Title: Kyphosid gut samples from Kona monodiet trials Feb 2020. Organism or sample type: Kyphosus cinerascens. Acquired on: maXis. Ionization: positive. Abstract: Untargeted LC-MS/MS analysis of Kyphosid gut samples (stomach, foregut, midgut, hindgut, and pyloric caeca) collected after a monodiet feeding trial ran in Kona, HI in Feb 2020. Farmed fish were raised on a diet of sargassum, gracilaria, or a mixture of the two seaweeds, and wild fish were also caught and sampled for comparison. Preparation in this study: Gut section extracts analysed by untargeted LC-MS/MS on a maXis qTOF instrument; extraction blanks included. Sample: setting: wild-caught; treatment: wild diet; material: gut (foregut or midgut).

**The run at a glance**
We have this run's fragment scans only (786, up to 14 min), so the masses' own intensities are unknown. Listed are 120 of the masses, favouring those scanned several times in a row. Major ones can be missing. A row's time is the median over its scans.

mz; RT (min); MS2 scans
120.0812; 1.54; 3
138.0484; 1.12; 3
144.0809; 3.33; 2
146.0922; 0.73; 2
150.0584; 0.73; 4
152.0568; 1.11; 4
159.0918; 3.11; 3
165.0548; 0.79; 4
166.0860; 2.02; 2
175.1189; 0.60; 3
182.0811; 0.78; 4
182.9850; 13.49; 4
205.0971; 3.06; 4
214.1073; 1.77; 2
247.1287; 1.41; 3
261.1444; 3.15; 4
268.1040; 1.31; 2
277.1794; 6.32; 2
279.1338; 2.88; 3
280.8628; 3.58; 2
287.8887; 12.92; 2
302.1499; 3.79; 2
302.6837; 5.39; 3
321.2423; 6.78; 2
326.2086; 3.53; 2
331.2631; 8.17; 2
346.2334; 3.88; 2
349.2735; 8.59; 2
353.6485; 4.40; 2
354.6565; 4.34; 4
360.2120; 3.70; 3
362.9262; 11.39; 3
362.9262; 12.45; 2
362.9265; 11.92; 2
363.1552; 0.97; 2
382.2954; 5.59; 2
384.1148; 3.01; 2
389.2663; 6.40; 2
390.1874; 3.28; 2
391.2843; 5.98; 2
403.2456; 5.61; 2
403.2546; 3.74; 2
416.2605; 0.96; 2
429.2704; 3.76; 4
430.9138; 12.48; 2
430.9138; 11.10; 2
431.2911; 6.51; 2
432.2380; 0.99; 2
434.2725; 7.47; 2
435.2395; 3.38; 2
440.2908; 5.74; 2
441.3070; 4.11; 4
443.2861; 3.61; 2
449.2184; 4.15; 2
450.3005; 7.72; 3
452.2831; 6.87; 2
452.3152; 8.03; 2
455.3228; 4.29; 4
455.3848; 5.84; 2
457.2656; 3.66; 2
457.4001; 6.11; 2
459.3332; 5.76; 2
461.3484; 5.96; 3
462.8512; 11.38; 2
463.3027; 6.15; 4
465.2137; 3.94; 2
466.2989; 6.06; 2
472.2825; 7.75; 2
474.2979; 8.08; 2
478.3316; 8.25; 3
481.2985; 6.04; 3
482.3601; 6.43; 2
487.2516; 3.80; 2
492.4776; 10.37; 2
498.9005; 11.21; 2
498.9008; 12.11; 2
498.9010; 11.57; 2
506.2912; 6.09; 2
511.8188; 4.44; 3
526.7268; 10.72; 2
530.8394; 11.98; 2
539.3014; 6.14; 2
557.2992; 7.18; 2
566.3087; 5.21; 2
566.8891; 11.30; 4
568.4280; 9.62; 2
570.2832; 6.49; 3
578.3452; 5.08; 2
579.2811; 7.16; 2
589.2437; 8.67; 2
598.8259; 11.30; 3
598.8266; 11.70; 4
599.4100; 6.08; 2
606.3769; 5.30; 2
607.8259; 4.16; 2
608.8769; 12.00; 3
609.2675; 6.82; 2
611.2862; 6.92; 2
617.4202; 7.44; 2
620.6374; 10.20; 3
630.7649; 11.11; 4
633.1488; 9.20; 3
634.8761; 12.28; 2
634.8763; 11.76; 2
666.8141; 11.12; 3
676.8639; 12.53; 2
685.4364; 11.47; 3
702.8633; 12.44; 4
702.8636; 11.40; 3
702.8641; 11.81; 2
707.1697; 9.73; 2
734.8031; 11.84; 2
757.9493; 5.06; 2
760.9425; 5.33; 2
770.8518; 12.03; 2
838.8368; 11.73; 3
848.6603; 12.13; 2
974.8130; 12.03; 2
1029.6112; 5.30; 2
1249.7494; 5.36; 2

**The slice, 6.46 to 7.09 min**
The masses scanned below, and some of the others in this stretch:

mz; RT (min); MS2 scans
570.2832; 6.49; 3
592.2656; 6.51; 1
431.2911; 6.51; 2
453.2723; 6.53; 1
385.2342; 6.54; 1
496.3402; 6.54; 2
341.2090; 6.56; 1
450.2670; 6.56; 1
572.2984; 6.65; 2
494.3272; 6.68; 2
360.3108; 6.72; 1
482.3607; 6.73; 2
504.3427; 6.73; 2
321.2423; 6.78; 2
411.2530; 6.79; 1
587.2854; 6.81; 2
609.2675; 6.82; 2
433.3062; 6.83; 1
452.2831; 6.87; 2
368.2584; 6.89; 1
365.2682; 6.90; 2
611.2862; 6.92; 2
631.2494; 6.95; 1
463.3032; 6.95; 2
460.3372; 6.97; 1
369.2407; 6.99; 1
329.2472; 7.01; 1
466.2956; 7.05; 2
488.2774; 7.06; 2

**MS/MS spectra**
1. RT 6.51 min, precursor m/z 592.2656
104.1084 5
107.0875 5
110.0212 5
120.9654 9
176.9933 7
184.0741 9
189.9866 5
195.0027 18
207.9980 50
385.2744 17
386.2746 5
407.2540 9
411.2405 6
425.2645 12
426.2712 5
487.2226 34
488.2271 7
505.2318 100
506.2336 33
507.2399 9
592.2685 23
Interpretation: Ion formula C28H44NNaO9P+; adduct and structure open.

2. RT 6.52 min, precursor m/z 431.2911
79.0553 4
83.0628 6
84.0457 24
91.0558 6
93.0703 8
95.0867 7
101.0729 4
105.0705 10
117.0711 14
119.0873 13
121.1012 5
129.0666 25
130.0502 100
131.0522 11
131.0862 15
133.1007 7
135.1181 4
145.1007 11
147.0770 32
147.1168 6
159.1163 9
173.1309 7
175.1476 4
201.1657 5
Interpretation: C25H39N2O4+; most likely C25H38N2O4 as [M+H]+. No structure assigned. (p = 0.97). Class: Carboxylic acids and derivatives.
Fragment ions: 79.0553 C6H7+; 93.0703 C7H9+; 95.0867 C7H11+; 105.0705 C8H9+; 117.0711 C9H9+; 121.1012 C9H13+; 129.0666 C5H9N2O2+; 130.0502 C5H8NO3+; 131.0862 C10H11+; 133.1007 C10H13+; 135.1181 C10H15+; 145.1007 C11H13+; 147.0770 C5H11N2O3+; 147.1168 C11H15+; 159.1163 C12H15+; 175.1476 C13H19+

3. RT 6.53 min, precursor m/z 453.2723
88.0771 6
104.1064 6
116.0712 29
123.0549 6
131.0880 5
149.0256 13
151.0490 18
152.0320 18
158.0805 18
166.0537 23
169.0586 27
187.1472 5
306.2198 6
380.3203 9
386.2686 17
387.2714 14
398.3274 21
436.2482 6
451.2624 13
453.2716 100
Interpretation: Appears at about the same time as scan 2, and the two masses fit one molecule, C25H38N2O4, as [M+H]+ there and [M+Na]+ here. That would make the ion C25H38N2NaO4+.
Fragment ions: 104.1064 C5H14NO+; 116.0712 C5H10NO2+; 123.0549 C6H7N2O+; 151.0490 C5H8N2NaO2+; 152.0320 C5H7NNaO3+; 166.0537 C11H6N2+•; 169.0586 C5H10N2NaO3+; 306.2198 C20H29NNa+ (C5H9NO4 lost); 436.2482 C25H35NNaO4+ (NH3 lost); 453.2716 precursor

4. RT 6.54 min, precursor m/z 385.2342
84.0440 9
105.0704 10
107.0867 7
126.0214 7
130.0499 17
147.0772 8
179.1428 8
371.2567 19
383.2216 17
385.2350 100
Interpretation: Tentative composition C22H34NaO4+. This scan alone may not settle the call.

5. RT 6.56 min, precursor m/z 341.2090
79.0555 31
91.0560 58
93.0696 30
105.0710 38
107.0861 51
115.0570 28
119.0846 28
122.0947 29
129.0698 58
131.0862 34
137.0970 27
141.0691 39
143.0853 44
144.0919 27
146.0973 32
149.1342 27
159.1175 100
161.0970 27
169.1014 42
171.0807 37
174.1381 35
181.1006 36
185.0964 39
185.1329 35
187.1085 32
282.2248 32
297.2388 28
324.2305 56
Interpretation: Tentative composition C20H30NaO3+. (p = 0.84).
Fragment ions: 93.0696 C7H9+; 105.0710 C8H9+; 107.0861 C8H11+; 129.0698 C10H9+; 131.0862 C10H11+; 137.0970 C9H13O+; 143.0853 C11H11+ (C9H19NaO3 lost); 159.1175 C12H15+ (C8H15NaO3 lost); 161.0970 C11H13O+ (C9H17NaO2 lost); 169.1014 C13H13+; 171.0807 C12H11O+; 185.0964 C13H13O+; 185.1329 C14H17+ (C6H13NaO3 lost)

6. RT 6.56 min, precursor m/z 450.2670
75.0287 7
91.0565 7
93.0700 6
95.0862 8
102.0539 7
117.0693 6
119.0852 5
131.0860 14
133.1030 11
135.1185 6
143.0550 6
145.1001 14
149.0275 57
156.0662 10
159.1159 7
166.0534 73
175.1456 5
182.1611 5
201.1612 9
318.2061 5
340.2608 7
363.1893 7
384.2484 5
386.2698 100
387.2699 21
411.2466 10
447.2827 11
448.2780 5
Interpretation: C25H40NO4S+; most likely C25H39NO4S as [M+H]+. No structure assigned. (p = 0.97). Class: Carboxylic acids and derivatives.
Fragment ions: 93.0700 C7H9+; 95.0862 C7H11+; 117.0693 C9H9+; 119.0852 C9H11+; 131.0860 C10H11+; 149.0275 C5H9O3S+; 156.0662 C7H10NO3+; 166.0534 C5H12NO3S+; 318.2061 C19H28NO3+ (C6H12OS lost); 386.2698 C24H36NO3+ (CH4OS lost)

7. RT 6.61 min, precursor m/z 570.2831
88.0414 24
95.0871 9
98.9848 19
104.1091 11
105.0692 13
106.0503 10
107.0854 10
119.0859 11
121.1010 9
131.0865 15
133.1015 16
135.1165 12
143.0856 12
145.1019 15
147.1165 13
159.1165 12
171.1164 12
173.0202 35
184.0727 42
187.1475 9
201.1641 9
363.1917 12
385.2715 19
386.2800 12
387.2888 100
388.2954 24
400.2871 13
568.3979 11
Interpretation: Tentative composition C28H45NO9P+.

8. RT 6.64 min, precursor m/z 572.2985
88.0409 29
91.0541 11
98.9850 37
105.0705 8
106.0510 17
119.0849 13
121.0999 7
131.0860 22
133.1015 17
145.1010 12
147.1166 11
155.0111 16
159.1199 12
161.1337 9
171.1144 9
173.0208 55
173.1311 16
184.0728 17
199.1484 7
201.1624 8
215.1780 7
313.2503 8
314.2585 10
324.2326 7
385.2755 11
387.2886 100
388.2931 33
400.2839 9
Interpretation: Ion formula C28H47NO9P+; adduct and structure open. (p = 0.98). Class: Glycerophospholipids.
Fragment ions: 91.0541 C7H7+; 98.9850 H4O4P+; 105.0705 C8H9+; 106.0510 C3H8NO3+; 119.0849 C9H11+; 131.0860 C10H11+; 133.1015 C10H13+; 145.1010 C11H13+; 147.1166 C11H15+; 155.0111 C3H8O5P+; 161.1337 C12H17+; 173.0208 C3H10O6P+; 184.0728 C5H15NO4P+; 199.1484 C15H19+; 324.2326 C22H30NO+; 385.2755 C25H37O3+ (C3H10NO6P lost)

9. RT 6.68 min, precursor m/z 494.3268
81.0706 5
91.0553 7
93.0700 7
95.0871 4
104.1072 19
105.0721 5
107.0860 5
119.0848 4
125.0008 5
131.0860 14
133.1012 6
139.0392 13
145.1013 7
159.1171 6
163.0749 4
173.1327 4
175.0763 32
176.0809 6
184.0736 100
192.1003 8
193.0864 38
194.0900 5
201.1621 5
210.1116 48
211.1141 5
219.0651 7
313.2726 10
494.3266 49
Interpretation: Fragments with one fitting formula: 159.1171 C12H15+, 145.1013 C11H13+, 139.0392 C7H7O3+, 133.1012 C10H13+, 131.0860 C10H11+, 107.0860 C8H11+, 104.1072 C5H14NO+, 93.0700 C7H9+. Commonly read as 104.1072 (choline), though other structures fit. Formula: undetermined. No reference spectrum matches.

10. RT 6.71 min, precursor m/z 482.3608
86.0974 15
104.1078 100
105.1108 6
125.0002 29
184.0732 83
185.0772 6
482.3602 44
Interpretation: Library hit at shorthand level: LPC O-16:0 | C24H52NO6P | [M+H]+.
Fragment ions: 86.0974 C5H12N+; 104.1078 C5H14NO+; 125.0002 C2H6O4P+; 184.0732 C5H15NO4P+; 482.3602 precursor

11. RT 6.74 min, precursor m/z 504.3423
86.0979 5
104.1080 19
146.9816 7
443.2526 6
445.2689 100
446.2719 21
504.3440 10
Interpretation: Elutes with scan 10, and together they fit one molecule, C24H52NO6P, as [M+H]+ there and [M+Na]+ here. A weak lead: LPC O-16:0, C24H52NO6P, [M+Na]+. (p = 0.62).
Fragment ions: 104.1080 C5H14NO+; 146.9816 C2H5NaO4P+; 445.2689 C21H43NaO6P+ (C3H9N lost); 504.3440 precursor

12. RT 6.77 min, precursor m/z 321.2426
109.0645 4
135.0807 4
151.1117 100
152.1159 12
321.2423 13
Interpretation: C20H33O3+; most likely C20H32O3 as [M+H]+. No structure assigned. (p = 0.87).
Fragment ions: 109.0645 C7H9O+; 135.0807 C9H11O+ (C11H22O2 lost); 151.1117 C10H15O+ (C10H18O2 lost); 321.2423 precursor
Candidates for C20H32O3 [M+H]+, with the chance of each: 11-(3,4-dimethyl-5-propylfuran-2-yl)undec-10-enoic acid, CCCc1oc(C=CCCCCCCCCC(=O)O)c(C)c1C, p=58%; not listed, p=42%

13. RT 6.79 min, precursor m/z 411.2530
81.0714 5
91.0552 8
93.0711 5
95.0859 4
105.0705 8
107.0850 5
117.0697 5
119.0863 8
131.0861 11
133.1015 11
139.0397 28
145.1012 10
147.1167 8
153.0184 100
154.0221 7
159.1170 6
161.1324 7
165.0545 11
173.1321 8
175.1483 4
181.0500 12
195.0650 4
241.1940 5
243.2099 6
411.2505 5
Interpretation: Tentatively CCC=CCC=CCC=CCC=CCC=CCCCC(=O)c1c(O)cc(O)cc1O or a related isomer (C26H34O4, [M+H]+). (p = 0.52).
Fragment ions: 91.0552 C7H7+; 95.0859 C7H11+; 105.0705 C8H9+; 107.0850 C8H11+; 117.0697 C9H9+; 119.0863 C9H11+; 131.0861 C10H11+; 133.1015 C10H13+; 139.0397 C7H7O3+; 145.1012 C11H13+; 147.1167 C11H15+; 153.0184 C7H5O4+; 159.1170 C12H15+; 161.1324 C12H17+; 165.0545 C9H9O3+; 173.1321 C13H17+; 175.1483 C13H19+; 181.0500 C9H9O4+; 195.0650 C10H11O4+; 411.2505 precursor
Candidates, with the chance of each: CCC=CCC=CCC=CCC=CCC=CCCCC(=O)c1c(O)cc(O)cc1O as [M+H]+, p=37%; CCCC(O)CC=CCC=CCC=CCC=CCCCC(=O)c1c(O)cc(O)cc1O as [M+H-H2O]+, p=3%; not listed, p=60%

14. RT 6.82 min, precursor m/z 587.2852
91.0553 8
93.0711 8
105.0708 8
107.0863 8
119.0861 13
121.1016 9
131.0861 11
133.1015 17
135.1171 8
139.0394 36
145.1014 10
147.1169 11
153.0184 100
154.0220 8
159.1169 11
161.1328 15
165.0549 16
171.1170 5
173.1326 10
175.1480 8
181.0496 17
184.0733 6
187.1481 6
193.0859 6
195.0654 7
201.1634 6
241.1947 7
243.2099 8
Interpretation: Ion formula C32H43O10+; adduct and structure open. (p = 0.92).
Fragment ions: 91.0553 C7H7+; 93.0711 C7H9+; 105.0708 C8H9+; 107.0863 C8H11+; 119.0861 C9H11+; 121.1016 C9H13+; 131.0861 C10H11+; 133.1015 C10H13+; 135.1171 C10H15+; 139.0394 C7H7O3+; 145.1014 C11H13+; 147.1169 C11H15+; 153.0184 C7H5O4+; 159.1169 C12H15+; 161.1328 C12H17+; 165.0549 C9H9O3+; 171.1170 C13H15+; 173.1326 C13H17+; 175.1480 C13H19+; 181.0496 C9H9O4+; 187.1481 C14H19+; 193.0859 C11H13O3+; 195.0654 C10H11O4+; 201.1634 C15H21+; 241.1947 C18H25+

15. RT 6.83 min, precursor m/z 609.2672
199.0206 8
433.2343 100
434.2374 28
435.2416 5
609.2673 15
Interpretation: C32H42NaO10+; most likely C32H42O10 as [M+Na]+. No structure assigned.

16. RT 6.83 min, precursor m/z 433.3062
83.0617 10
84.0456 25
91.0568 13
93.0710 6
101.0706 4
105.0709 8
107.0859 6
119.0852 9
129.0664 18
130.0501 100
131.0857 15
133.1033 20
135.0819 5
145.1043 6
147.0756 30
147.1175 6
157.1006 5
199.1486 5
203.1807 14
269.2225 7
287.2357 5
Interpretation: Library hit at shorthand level: FA 20:4 amide of glutamine | C25H40N2O4 | [M+H]+. The chain is known only by its carbons and double bonds. Compound class: N-acyl amide.
Fragment ions: 93.0710 C7H9+; 101.0706 C4H9N2O+; 105.0709 C8H9+; 107.0859 C8H11+; 119.0852 C9H11+; 129.0664 C5H9N2O2+; 130.0501 C5H8NO3+; 131.0857 C10H11+; 147.1175 C11H15+; 157.1006 C12H13+; 199.1486 C15H19+; 203.1807 C15H23+; 269.2225 C15H29N2O2+ (C10H12O2 lost)

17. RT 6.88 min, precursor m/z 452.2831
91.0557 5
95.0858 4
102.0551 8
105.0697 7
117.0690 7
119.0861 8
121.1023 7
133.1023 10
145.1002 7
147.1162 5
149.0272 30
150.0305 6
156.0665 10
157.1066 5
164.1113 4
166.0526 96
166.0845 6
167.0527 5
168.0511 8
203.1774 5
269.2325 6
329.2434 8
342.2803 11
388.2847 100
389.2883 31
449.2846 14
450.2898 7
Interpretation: C25H42NO4S+; most likely C25H41NO4S as [M+H]+. No structure assigned. (p = 0.97). Class: Carboxylic acids and derivatives.
Fragment ions: 95.0858 C7H11+; 102.0551 C4H8NO2+; 105.0697 C8H9+; 119.0861 C9H11+; 121.1023 C9H13+; 133.1023 C10H13+; 147.1162 C11H15+; 149.0272 C5H9O3S+; 156.0665 C7H10NO3+; 164.1113 C7H18NOS+; 167.0527 C9H11OS+; 342.2803 C23H36NO+ (C2H6O3S lost); 388.2847 C24H38NO3+ (CH4OS lost)

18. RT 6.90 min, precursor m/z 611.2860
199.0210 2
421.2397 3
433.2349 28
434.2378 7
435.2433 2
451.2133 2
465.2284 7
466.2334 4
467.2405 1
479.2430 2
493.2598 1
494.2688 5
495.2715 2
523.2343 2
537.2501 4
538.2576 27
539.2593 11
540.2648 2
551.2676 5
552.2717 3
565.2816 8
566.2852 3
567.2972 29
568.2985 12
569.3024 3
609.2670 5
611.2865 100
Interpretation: C35H39N4O6+; most likely C35H38N4O6 as [M+H]+. No structure assigned. (p = 0.93). Class: Tetrapyrroles and derivatives.
Fragment ions: 433.2349 C23H33N2O6+ (C12H6N2 lost); 466.2334 C26H32N3O5+ (C9H7NO lost); 479.2430 C29H35O6+ (C6H4N4 lost); 523.2343 C31H31N4O4+ (C4H8O2 lost); 537.2501 C32H33N4O4+ (C3H6O2 lost); 538.2576 C32H34N4O4+•; 551.2676 C33H35N4O4+ (C2H4O2 lost); 565.2816 C34H37N4O4+ (CH2O2 lost); 567.2972 C34H39N4O4+ (CO2 lost); 611.2865 precursor

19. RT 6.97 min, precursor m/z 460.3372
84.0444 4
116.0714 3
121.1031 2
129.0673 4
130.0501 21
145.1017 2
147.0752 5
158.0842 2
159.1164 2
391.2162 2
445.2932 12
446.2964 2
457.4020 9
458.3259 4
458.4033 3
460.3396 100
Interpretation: Fragments with one fitting formula: 145.1017 C11H13+, 130.0501 C5H8NO3+, 84.0444 C4H6NO+. Commonly read as 84.0444 (glutamate or glutamine fragment), though other structures fit. Formula: undetermined. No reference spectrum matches.

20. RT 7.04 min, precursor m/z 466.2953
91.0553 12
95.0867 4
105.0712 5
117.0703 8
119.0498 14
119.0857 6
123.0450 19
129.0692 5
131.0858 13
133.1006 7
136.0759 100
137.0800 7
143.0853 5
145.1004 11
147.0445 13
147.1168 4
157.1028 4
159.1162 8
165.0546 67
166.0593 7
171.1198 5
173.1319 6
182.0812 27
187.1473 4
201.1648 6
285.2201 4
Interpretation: C29H39NO4, seen as [M+H]+: FA 20:5 amide of tyrosine.
Fragment ions: 91.0553 C7H7+; 95.0867 C7H11+; 117.0703 C9H9+; 119.0498 C8H7O+; 119.0857 C9H11+; 123.0450 C7H7O2+; 129.0692 C10H9+; 131.0858 C10H11+; 133.1006 C10H13+; 136.0759 C8H10NO+; 143.0853 C11H11+; 147.0445 C9H7O2+; 147.1168 C11H15+; 159.1162 C12H15+; 165.0546 C9H9O3+; 182.0812 C9H12NO3+; 201.1648 C15H21+

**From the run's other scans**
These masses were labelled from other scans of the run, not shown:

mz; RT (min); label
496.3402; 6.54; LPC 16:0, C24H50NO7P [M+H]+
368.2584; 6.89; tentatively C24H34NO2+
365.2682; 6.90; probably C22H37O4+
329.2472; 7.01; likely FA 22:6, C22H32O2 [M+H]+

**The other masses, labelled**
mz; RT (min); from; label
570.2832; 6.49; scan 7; tentatively C28H45NO9P+
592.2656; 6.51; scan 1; probably C28H44NNaO9P+
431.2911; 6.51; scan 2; probably C25H38N2O4 [M+H]+
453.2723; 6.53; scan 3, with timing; probably [M+Na]+ of the molecule that gives 431.2911 (C25H38N2O4)
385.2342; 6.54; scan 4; tentatively C22H34NaO4+
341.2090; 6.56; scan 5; tentatively C20H30NaO3+
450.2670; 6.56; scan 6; probably C25H39NO4S [M+H]+
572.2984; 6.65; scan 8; C28H47NO9P+
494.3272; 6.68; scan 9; no label
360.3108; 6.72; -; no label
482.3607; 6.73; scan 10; putatively LPC O-16:0, C24H52NO6P [M+H]+
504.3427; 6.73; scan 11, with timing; probably [M+Na]+ of the molecule that gives 482.3607 (putatively LPC O-16:0)
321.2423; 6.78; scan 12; probably C20H32O3 [M+H]+
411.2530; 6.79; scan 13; tentatively CCC=CCC=CCC=CCC=CCC=CCCCC(=O)c1c(O)cc(O)cc1O or an isomer, C26H34O4 [M+H]+
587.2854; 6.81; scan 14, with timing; probably [M+H]+ of the molecule that gives 609.2675 (C32H42O10)
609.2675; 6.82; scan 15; probably C32H42O10 [M+Na]+
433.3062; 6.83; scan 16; putatively FA 20:4 amide of glutamine, C25H40N2O4 [M+H]+
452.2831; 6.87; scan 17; probably C25H41NO4S [M+H]+
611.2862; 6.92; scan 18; probably C35H38N4O6 [M+H]+
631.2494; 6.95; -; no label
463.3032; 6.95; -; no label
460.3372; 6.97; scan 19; no label
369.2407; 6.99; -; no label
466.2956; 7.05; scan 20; putatively FA 20:5 amide of tyrosine, C29H39NO4 [M+H]+
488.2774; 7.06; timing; probably [M+Na]+ of the molecule that gives 466.2956 (putatively FA 20:5 amide of tyrosine)

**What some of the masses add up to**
- At 6.51 min, 2 masses probably come from one molecule, C25H38N2O4: 431.2911 [M+H]+ and 453.2723 [M+Na]+.
- At 6.73 min, 2 masses probably come from one molecule, putatively LPC O-16:0 (C24H52NO6P): 482.3607 [M+H]+ and 504.3427 [M+Na]+.
- At 6.82 min, 2 masses probably come from one molecule, C32H42O10: 609.2675 [M+Na]+ and 587.2854 [M+H]+.
- At 7.05 min, 2 masses probably come from one molecule, putatively FA 20:5 amide of tyrosine (C29H39NO4): 466.2956 [M+H]+ and 488.2774 [M+Na]+.